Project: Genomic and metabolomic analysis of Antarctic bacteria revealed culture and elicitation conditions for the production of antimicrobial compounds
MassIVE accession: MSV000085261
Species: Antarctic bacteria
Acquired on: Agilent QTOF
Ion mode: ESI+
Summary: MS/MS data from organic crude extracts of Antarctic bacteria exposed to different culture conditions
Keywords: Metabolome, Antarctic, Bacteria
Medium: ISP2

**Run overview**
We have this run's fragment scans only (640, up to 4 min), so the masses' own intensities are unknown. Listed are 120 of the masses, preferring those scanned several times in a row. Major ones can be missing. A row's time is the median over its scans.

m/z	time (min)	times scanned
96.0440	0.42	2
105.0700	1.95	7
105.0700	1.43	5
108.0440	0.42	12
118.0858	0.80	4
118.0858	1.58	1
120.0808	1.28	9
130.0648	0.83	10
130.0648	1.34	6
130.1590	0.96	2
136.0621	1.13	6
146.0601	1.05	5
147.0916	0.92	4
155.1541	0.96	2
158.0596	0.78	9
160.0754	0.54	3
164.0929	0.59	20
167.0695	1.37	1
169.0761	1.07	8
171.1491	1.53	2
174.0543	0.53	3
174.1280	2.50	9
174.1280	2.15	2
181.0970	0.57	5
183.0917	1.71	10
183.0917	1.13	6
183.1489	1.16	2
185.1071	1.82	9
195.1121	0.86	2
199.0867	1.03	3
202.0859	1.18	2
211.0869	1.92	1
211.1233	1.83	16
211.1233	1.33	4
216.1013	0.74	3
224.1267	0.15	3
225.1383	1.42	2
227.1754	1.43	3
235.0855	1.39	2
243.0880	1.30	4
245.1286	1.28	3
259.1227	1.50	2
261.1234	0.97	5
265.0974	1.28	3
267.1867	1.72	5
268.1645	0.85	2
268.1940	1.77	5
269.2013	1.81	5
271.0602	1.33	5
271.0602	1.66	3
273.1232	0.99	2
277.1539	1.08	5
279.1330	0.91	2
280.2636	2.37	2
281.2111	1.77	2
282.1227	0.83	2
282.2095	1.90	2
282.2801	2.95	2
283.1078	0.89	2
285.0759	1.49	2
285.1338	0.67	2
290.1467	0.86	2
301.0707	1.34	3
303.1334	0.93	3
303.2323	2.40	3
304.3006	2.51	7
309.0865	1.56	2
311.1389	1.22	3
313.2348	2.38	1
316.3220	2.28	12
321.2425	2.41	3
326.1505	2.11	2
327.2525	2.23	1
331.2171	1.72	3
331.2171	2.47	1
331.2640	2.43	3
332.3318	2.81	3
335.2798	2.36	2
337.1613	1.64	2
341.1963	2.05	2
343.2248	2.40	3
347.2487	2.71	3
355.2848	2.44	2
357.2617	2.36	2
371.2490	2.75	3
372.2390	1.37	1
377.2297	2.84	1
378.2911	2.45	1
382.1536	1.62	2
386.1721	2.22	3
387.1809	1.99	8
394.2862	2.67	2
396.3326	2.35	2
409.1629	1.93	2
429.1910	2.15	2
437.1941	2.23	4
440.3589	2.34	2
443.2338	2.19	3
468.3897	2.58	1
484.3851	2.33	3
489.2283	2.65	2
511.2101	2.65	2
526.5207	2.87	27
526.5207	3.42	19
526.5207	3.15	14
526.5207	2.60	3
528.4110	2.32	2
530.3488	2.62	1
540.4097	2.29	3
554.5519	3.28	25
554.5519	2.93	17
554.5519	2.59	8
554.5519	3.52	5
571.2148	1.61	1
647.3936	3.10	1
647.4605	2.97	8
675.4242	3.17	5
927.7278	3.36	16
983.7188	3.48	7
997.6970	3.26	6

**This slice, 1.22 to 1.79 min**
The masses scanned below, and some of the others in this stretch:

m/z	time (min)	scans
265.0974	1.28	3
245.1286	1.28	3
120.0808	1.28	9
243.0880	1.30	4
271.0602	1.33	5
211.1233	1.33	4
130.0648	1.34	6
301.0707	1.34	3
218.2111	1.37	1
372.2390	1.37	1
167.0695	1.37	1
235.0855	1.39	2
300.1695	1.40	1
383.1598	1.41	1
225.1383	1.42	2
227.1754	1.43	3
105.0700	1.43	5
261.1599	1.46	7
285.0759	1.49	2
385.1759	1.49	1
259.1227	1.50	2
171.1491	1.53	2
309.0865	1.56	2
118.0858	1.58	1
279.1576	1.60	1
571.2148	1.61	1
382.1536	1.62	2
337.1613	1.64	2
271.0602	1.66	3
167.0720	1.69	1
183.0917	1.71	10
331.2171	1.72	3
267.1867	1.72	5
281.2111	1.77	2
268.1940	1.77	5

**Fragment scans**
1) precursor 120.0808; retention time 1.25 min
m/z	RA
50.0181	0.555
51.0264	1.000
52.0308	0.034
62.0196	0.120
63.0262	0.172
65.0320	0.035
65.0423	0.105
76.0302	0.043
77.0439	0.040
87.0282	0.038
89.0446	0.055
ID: The ion is C8H10N+. This scan alone may not settle the call. Much of the strong signal is not assigned to this ion.

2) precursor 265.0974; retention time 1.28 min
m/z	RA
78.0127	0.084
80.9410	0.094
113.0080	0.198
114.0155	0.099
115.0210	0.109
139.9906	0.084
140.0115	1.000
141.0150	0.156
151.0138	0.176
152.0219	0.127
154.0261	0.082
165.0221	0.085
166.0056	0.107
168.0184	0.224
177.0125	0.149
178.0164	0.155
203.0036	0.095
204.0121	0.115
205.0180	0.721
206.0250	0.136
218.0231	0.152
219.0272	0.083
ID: Tentative composition C16H13N2O2+. This scan alone may not settle the call. Much of the strong signal is not assigned to this ion.

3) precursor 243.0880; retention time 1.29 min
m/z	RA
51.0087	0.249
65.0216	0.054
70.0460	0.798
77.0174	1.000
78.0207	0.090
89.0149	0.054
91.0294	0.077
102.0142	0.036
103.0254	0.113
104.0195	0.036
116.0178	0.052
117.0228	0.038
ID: The ion is C12H11N4O2+. This scan alone may not settle the call. Much of the strong signal is not assigned to this ion.

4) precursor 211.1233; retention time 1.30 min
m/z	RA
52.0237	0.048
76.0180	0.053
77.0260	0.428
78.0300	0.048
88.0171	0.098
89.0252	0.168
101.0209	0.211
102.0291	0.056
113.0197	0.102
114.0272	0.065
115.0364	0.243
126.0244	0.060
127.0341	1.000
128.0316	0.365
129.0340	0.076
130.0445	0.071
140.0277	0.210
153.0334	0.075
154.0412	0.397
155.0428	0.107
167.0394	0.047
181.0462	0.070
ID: The ion is C14H15N2+. This scan alone may not settle the call. Much of the strong signal is not assigned to this ion.

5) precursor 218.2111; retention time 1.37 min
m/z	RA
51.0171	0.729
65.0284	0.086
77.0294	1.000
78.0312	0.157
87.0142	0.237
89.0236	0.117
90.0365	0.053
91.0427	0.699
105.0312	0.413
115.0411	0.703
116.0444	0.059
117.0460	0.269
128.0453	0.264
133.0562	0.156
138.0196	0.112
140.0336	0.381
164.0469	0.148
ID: Tentative composition C12H28NO2+. This scan alone may not settle the call. Much of the strong signal is not assigned to this ion.

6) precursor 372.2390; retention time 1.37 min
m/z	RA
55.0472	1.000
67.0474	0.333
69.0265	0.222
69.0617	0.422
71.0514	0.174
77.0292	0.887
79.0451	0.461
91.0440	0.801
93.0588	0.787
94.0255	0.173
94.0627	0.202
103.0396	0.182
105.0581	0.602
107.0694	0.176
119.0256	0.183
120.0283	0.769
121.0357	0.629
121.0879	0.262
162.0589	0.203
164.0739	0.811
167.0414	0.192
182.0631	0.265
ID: Small ions: 107.0694 C4H11O3+. No confident formula. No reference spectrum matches.

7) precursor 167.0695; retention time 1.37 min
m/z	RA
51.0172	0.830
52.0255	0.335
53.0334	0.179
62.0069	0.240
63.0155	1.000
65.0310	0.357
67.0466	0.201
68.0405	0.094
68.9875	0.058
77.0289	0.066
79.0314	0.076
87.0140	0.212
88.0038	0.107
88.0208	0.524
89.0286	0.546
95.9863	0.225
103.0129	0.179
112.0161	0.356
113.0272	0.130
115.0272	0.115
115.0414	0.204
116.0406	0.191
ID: The ion is C9H11O3+. This scan alone may not settle the call. Much of the strong signal is not assigned to this ion.

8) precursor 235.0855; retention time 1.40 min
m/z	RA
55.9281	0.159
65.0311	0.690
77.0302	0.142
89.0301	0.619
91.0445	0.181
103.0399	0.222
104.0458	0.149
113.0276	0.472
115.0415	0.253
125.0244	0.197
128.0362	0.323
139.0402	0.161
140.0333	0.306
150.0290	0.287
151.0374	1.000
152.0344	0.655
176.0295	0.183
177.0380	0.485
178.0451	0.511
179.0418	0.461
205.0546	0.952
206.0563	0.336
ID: Tentative composition C15H11N2O+. This scan alone may not settle the call. Much of the strong signal is not assigned to this ion.

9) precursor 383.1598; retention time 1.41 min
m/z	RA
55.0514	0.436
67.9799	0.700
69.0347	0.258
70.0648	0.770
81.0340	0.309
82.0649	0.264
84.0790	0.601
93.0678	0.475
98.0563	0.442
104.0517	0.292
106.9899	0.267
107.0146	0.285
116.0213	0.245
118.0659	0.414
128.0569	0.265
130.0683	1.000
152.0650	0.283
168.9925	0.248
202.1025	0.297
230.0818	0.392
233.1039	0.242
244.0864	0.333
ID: Small ions: 84.0790 C5H10N+, 82.0649 C5H8N+, 70.0648 C4H8N+, 69.0347 C4H5O+. No confident formula. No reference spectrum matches.

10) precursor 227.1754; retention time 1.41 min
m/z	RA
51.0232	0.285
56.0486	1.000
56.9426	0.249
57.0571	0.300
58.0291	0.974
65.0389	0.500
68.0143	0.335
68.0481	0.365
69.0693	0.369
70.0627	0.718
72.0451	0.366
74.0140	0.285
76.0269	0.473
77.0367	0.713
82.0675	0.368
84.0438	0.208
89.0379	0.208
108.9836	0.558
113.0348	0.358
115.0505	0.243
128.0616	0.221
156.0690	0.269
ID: Tentative composition C12H23N2O2+. This scan alone may not settle the call.
Possible structures for C12H22N2O2 [M+H]+ (probability):
  1-N,2-N-bis(prop-2-enoxy)cyclohexane-1,2-diamine, C=CCONC1CCCCC1NOCC=C: 10%
  CC(=NOCC(O)CNC(C)(C)C)C1C=C1 (in silico): 8%
  something else: 82%
Assigned peaks:
  115.0505 = C4H7N2O2+
  113.0348 = C4H5N2O2+
  89.0379 = C7H5+
  84.0438 = C4H6NO+
  77.0367 = C6H5+
  72.0451 = C3H6NO+
  69.0693 = C5H9+
  68.0481 = C4H6N+
  68.0143 = C3H2NO+
  65.0389 = C5H5+
  58.0291 = C2H4NO+
  56.0486 = C3H6N+
  51.0232 = C4H3+

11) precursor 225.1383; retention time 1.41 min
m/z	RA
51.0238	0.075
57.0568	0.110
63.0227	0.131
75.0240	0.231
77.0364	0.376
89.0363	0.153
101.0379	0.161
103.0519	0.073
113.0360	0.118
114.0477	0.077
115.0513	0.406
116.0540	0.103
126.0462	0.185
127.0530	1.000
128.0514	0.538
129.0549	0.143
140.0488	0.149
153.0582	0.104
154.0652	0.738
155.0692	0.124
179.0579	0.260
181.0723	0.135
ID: C15H17N2+; most likely C15H16N2 as [M+H]+. No structure assigned. This scan alone may not settle the call.
Possible structures for C15H16N2 [M+H]+ (probability):
  1-butyl-9H-pyrido[3,4-b]indole, CCCCc1nccc2c1[nH]c1ccccc12: 16%
  Marinoquinoline B, CC(C)Cc1nc2ccccc2c2cc[nH]c12: 8%
  1-(2-methylpropyl)-9H-pyrido[3,4-b]indole, CC(C)Cc1nccc2c1[nH]c1ccccc12: 4%
  something else: 72%
Assigned peaks:
  154.0652 = C11H8N+
  140.0488 = C10H6N+
  127.0530 = C10H7+
  101.0379 = C8H5+
  63.0227 = C5H3+
  51.0238 = C4H3+

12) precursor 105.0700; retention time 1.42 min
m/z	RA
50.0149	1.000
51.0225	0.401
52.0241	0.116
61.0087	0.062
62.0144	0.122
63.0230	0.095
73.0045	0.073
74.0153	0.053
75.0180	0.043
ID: The ion is C8H9+.
Assigned peaks:
  63.0230 = C5H3+
  51.0225 = C4H3+

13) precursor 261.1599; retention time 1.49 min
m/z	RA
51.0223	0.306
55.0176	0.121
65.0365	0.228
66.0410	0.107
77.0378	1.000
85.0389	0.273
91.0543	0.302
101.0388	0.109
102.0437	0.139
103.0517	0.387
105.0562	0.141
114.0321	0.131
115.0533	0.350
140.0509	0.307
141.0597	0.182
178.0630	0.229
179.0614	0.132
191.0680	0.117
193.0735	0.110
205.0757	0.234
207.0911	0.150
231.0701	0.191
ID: C15H21N2O2+; most likely C15H20N2O2 as [M+H]+. No structure assigned. This scan alone may not settle the call.
Assigned peaks:
  115.0533 = C9H7+
  101.0388 = C8H5+
  91.0543 = C7H7+
  85.0389 = C3H5N2O+
  77.0378 = C6H5+
  55.0176 = C3H3O+
  51.0223 = C4H3+

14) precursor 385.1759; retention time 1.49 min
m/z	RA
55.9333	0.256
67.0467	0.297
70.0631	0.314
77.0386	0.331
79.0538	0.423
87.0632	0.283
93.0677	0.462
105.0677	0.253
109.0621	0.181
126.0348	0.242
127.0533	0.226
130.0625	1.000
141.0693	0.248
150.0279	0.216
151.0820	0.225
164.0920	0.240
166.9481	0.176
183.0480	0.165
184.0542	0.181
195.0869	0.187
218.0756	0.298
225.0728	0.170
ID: Small ions: 77.0386 C6H5+. No confident formula. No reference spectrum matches.

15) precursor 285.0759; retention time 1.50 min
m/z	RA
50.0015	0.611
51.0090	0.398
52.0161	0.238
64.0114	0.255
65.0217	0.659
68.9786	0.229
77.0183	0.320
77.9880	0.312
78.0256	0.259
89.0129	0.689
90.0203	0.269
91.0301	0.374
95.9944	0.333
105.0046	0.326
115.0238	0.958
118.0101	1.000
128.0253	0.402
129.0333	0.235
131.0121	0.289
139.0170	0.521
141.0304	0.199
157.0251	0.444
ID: The ion is C16H13O5+. This scan alone may not settle the call. Much of the strong signal is not assigned to this ion.

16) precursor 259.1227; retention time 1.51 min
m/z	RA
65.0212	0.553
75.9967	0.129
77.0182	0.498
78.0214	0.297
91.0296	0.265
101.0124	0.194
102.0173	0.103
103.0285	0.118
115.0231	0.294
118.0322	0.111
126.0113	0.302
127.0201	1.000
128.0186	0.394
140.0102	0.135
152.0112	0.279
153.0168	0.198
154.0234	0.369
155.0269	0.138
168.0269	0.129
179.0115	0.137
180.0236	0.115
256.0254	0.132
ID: The ion is C18H15N2+. This scan alone may not settle the call. Much of the strong signal is not assigned to this ion.

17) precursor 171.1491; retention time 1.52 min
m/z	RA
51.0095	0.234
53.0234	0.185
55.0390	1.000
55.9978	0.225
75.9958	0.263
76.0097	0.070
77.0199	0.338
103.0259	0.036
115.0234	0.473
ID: The ion is C9H19N2O+. This scan alone may not settle the call. Much of the strong signal is not assigned to this ion.

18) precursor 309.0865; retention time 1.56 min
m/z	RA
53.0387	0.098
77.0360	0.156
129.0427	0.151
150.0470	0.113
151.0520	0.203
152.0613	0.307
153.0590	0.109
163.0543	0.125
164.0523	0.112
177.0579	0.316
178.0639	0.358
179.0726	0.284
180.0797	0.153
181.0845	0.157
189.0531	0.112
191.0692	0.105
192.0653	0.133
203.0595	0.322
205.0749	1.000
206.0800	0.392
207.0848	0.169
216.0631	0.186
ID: C17H13N2O4+; most likely C17H12N2O4 as [M+H]+. No structure assigned.
Possible structures for C17H12N2O4 [M+H]+ (probability):
  Flazin, O=C(O)c1cc2c([nH]c3ccccc32)c(-c2ccc(CO)o2)n1: 36%
  O=C(O)C(=Cc1c[nH]c2ncccc12)c1ccc2c(c1)OCO2: 4%
  something else: 60%
Assigned peaks:
  216.0631 = C12H10NO3+
  205.0749 = C14H9N2+
  189.0531 = C11H9O3+
  180.0797 = C13H10N+
  178.0639 = C13H8N+
  163.0543 = C13H7+
  129.0427 = C8H5N2+
  53.0387 = C4H5+

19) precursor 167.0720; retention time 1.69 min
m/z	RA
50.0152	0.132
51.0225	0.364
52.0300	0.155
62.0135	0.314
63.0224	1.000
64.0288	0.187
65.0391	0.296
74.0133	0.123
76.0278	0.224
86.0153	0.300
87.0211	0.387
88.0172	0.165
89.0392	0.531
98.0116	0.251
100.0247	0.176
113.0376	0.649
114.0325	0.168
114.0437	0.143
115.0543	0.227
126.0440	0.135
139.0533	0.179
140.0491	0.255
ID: Small ions: 115.0543 C9H7+, 65.0391 C5H5+. No confident formula. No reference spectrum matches.

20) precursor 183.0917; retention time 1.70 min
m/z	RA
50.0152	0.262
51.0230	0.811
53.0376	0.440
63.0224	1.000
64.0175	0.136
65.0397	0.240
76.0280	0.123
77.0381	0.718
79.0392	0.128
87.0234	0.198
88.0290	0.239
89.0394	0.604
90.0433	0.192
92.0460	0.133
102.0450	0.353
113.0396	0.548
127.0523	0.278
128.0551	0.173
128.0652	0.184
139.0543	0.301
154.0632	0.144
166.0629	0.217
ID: C12H11N2+; most likely C12H10N2 as [M+H]+. No structure assigned.
Assigned peaks:
  166.0629 = C12H8N+
  154.0632 = C11H8N+
  139.0543 = C11H7+
  127.0523 = C10H7+
  113.0396 = C9H5+
  89.0394 = C7H5+
  77.0381 = C6H5+
  65.0397 = C5H5+
  64.0175 = C4H2N+
  63.0224 = C5H3+
  53.0376 = C4H5+
  51.0230 = C4H3+

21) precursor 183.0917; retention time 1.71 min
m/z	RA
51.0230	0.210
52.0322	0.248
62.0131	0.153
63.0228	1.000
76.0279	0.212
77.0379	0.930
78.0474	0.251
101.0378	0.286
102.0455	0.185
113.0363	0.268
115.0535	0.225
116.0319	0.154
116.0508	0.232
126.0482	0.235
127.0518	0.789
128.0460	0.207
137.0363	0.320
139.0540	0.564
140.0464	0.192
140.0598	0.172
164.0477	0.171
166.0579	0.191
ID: C12H11N2+; most likely C12H10N2 as [M+H]+. No structure assigned.
Assigned peaks:
  139.0540 = C11H7+
  115.0535 = C9H7+
  101.0378 = C8H5+
  77.0379 = C6H5+
  63.0228 = C5H3+
  51.0230 = C4H3+

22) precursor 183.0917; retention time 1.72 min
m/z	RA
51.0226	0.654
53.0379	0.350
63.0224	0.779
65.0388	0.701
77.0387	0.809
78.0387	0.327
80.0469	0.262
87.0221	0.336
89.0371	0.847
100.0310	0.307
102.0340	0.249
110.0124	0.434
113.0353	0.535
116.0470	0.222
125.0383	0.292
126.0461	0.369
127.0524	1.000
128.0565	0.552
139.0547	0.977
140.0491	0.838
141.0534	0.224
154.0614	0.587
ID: C12H11N2+; most likely C12H10N2 as [M+H]+. No structure assigned.
Possible structures for C12H10N2 [M+H]+ (probability):
  5,10-dihydrophenazine, c1ccc2c(c1)Nc1ccccc1N2: 19%
  9H-carbazol-3-amine, Nc1ccc2[nH]c3ccccc3c2c1: 4%
  something else: 77%
Assigned peaks:
  140.0491 = C10H6N+
  139.0547 = C11H7+
  127.0524 = C10H7+
  102.0340 = C7H4N+
  89.0371 = C7H5+
  77.0387 = C6H5+
  65.0388 = C5H5+
  63.0224 = C5H3+
  53.0379 = C4H5+
  51.0226 = C4H3+

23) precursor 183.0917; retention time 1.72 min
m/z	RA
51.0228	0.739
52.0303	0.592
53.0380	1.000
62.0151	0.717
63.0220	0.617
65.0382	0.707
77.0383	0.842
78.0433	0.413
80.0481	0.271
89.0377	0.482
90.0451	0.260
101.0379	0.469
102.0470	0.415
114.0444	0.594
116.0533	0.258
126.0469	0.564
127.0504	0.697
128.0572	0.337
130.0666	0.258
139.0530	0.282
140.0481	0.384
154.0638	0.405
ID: C12H11N2+; most likely C12H10N2 as [M+H]+. No structure assigned.
Possible structures for C12H10N2 [M+H]+ (probability):
  5,10-dihydrophenazine, c1ccc2c(c1)Nc1ccccc1N2: 19%
  9H-carbazol-3-amine, Nc1ccc2[nH]c3ccccc3c2c1: 4%
  something else: 77%
Assigned peaks:
  154.0638 = C11H8N+
  140.0481 = C10H6N+
  139.0530 = C11H7+
  101.0379 = C8H5+
  89.0377 = C7H5+
  80.0481 = C5H6N+
  77.0383 = C6H5+
  65.0382 = C5H5+
  63.0220 = C5H3+
  53.0380 = C4H5+
  51.0228 = C4H3+

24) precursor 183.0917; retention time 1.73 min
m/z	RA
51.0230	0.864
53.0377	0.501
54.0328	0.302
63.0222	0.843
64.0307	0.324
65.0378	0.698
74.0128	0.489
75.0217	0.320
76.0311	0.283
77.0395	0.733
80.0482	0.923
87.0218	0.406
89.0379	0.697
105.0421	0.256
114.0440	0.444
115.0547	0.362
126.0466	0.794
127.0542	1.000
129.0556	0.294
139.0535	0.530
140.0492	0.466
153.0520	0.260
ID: C12H11N2+; most likely C12H10N2 as [M+H]+. No structure assigned.
Possible structures for C12H10N2 [M+H]+ (probability):
  5,10-dihydrophenazine, c1ccc2c(c1)Nc1ccccc1N2: 7%
  9H-carbazol-3-amine, Nc1ccc2[nH]c3ccccc3c2c1: 5%
  something else: 88%
Assigned peaks:
  140.0492 = C10H6N+
  139.0535 = C11H7+
  127.0542 = C10H7+
  115.0547 = C9H7+
  89.0379 = C7H5+
  80.0482 = C5H6N+
  77.0395 = C6H5+
  65.0378 = C5H5+
  63.0222 = C5H3+
  54.0328 = C3H4N+
  53.0377 = C4H5+
  51.0230 = C4H3+

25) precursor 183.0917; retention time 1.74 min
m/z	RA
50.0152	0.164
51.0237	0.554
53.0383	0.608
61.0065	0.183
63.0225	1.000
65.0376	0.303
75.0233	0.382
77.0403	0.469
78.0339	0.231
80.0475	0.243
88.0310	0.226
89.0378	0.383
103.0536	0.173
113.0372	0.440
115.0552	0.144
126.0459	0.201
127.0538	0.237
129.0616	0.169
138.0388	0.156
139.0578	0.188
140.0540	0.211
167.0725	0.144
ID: C12H11N2+; most likely C12H10N2 as [M+H]+. No structure assigned.
Possible structures for C12H10N2 [M+H]+ (probability):
  5,10-dihydrophenazine, c1ccc2c(c1)Nc1ccccc1N2: 7%
  9H-carbazol-3-amine, Nc1ccc2[nH]c3ccccc3c2c1: 5%
  something else: 88%
Assigned peaks:
  127.0538 = C10H7+
  115.0552 = C9H7+
  113.0372 = C9H5+
  103.0536 = C8H7+
  89.0378 = C7H5+
  78.0339 = C5H4N+
  65.0376 = C5H5+
  63.0225 = C5H3+
  53.0383 = C4H5+
  51.0237 = C4H3+

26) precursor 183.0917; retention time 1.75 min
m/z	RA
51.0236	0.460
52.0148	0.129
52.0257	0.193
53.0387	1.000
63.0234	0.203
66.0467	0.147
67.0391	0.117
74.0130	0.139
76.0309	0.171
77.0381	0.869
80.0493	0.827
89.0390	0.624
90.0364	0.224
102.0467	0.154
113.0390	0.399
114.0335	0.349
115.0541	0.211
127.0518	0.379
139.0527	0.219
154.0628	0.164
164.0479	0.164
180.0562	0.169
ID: Tentative composition C12H11N2+.
Possible structures for C12H12N2O [M+H-H2O]+ (probability):
  4,4`-Oxydianiline, Nc1ccc(Oc2ccc(N)cc2)cc1: 12%
  something else: 88%
Assigned peaks:
  139.0527 = C11H7+
  115.0541 = C9H7+
  113.0390 = C9H5+
  89.0390 = C7H5+
  80.0493 = C5H6N+
  77.0381 = C6H5+
  63.0234 = C5H3+
  53.0387 = C4H5+
  51.0236 = C4H3+

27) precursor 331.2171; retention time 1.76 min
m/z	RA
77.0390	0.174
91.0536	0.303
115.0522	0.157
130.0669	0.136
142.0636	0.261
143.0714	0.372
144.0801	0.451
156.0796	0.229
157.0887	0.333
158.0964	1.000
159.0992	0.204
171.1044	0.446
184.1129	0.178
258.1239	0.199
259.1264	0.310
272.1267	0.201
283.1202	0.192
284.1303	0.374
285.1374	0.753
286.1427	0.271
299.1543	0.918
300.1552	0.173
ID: Tentative composition C23H27N2+. Much of the strong signal is not assigned to this ion.

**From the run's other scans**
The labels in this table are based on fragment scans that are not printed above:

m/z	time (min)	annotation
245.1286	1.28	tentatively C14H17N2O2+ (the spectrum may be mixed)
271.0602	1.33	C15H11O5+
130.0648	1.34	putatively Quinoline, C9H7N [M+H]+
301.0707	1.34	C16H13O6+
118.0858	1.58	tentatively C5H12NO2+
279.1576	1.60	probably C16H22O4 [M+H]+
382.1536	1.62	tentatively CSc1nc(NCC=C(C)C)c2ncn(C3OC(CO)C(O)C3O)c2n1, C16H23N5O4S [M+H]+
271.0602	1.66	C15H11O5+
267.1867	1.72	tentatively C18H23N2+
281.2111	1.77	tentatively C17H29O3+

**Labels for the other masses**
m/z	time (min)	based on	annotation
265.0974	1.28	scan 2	tentatively C16H13N2O2+ (the spectrum may be mixed)
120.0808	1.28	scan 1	probably C8H10N+ (the spectrum may be mixed)
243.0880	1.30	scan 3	probably C12H11N4O2+ (the spectrum may be mixed)
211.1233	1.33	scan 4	probably C14H15N2+ (the spectrum may be mixed)
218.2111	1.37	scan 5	tentatively C12H28NO2+ (the spectrum may be mixed)
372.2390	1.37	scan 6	unknown
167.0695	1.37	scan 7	probably C9H11O3+ (the spectrum may be mixed)
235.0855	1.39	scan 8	tentatively C15H11N2O+ (the spectrum may be mixed)
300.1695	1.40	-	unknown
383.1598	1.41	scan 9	unknown
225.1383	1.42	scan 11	probably C15H16N2 [M+H]+
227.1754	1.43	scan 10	tentatively C12H23N2O2+
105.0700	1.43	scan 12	C8H9+
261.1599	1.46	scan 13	probably C15H20N2O2 [M+H]+
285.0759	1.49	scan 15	probably C16H13O5+ (the spectrum may be mixed)
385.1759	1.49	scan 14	unknown
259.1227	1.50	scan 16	probably C18H15N2+ (the spectrum may be mixed)
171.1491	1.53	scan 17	probably C9H19N2O+ (the spectrum may be mixed)
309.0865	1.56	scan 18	probably C17H12N2O4 [M+H]+
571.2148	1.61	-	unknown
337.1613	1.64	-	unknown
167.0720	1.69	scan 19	unknown
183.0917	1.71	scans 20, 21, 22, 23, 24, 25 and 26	probably C12H10N2 [M+H]+
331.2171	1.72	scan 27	tentatively C23H27N2+ (the spectrum may be mixed)
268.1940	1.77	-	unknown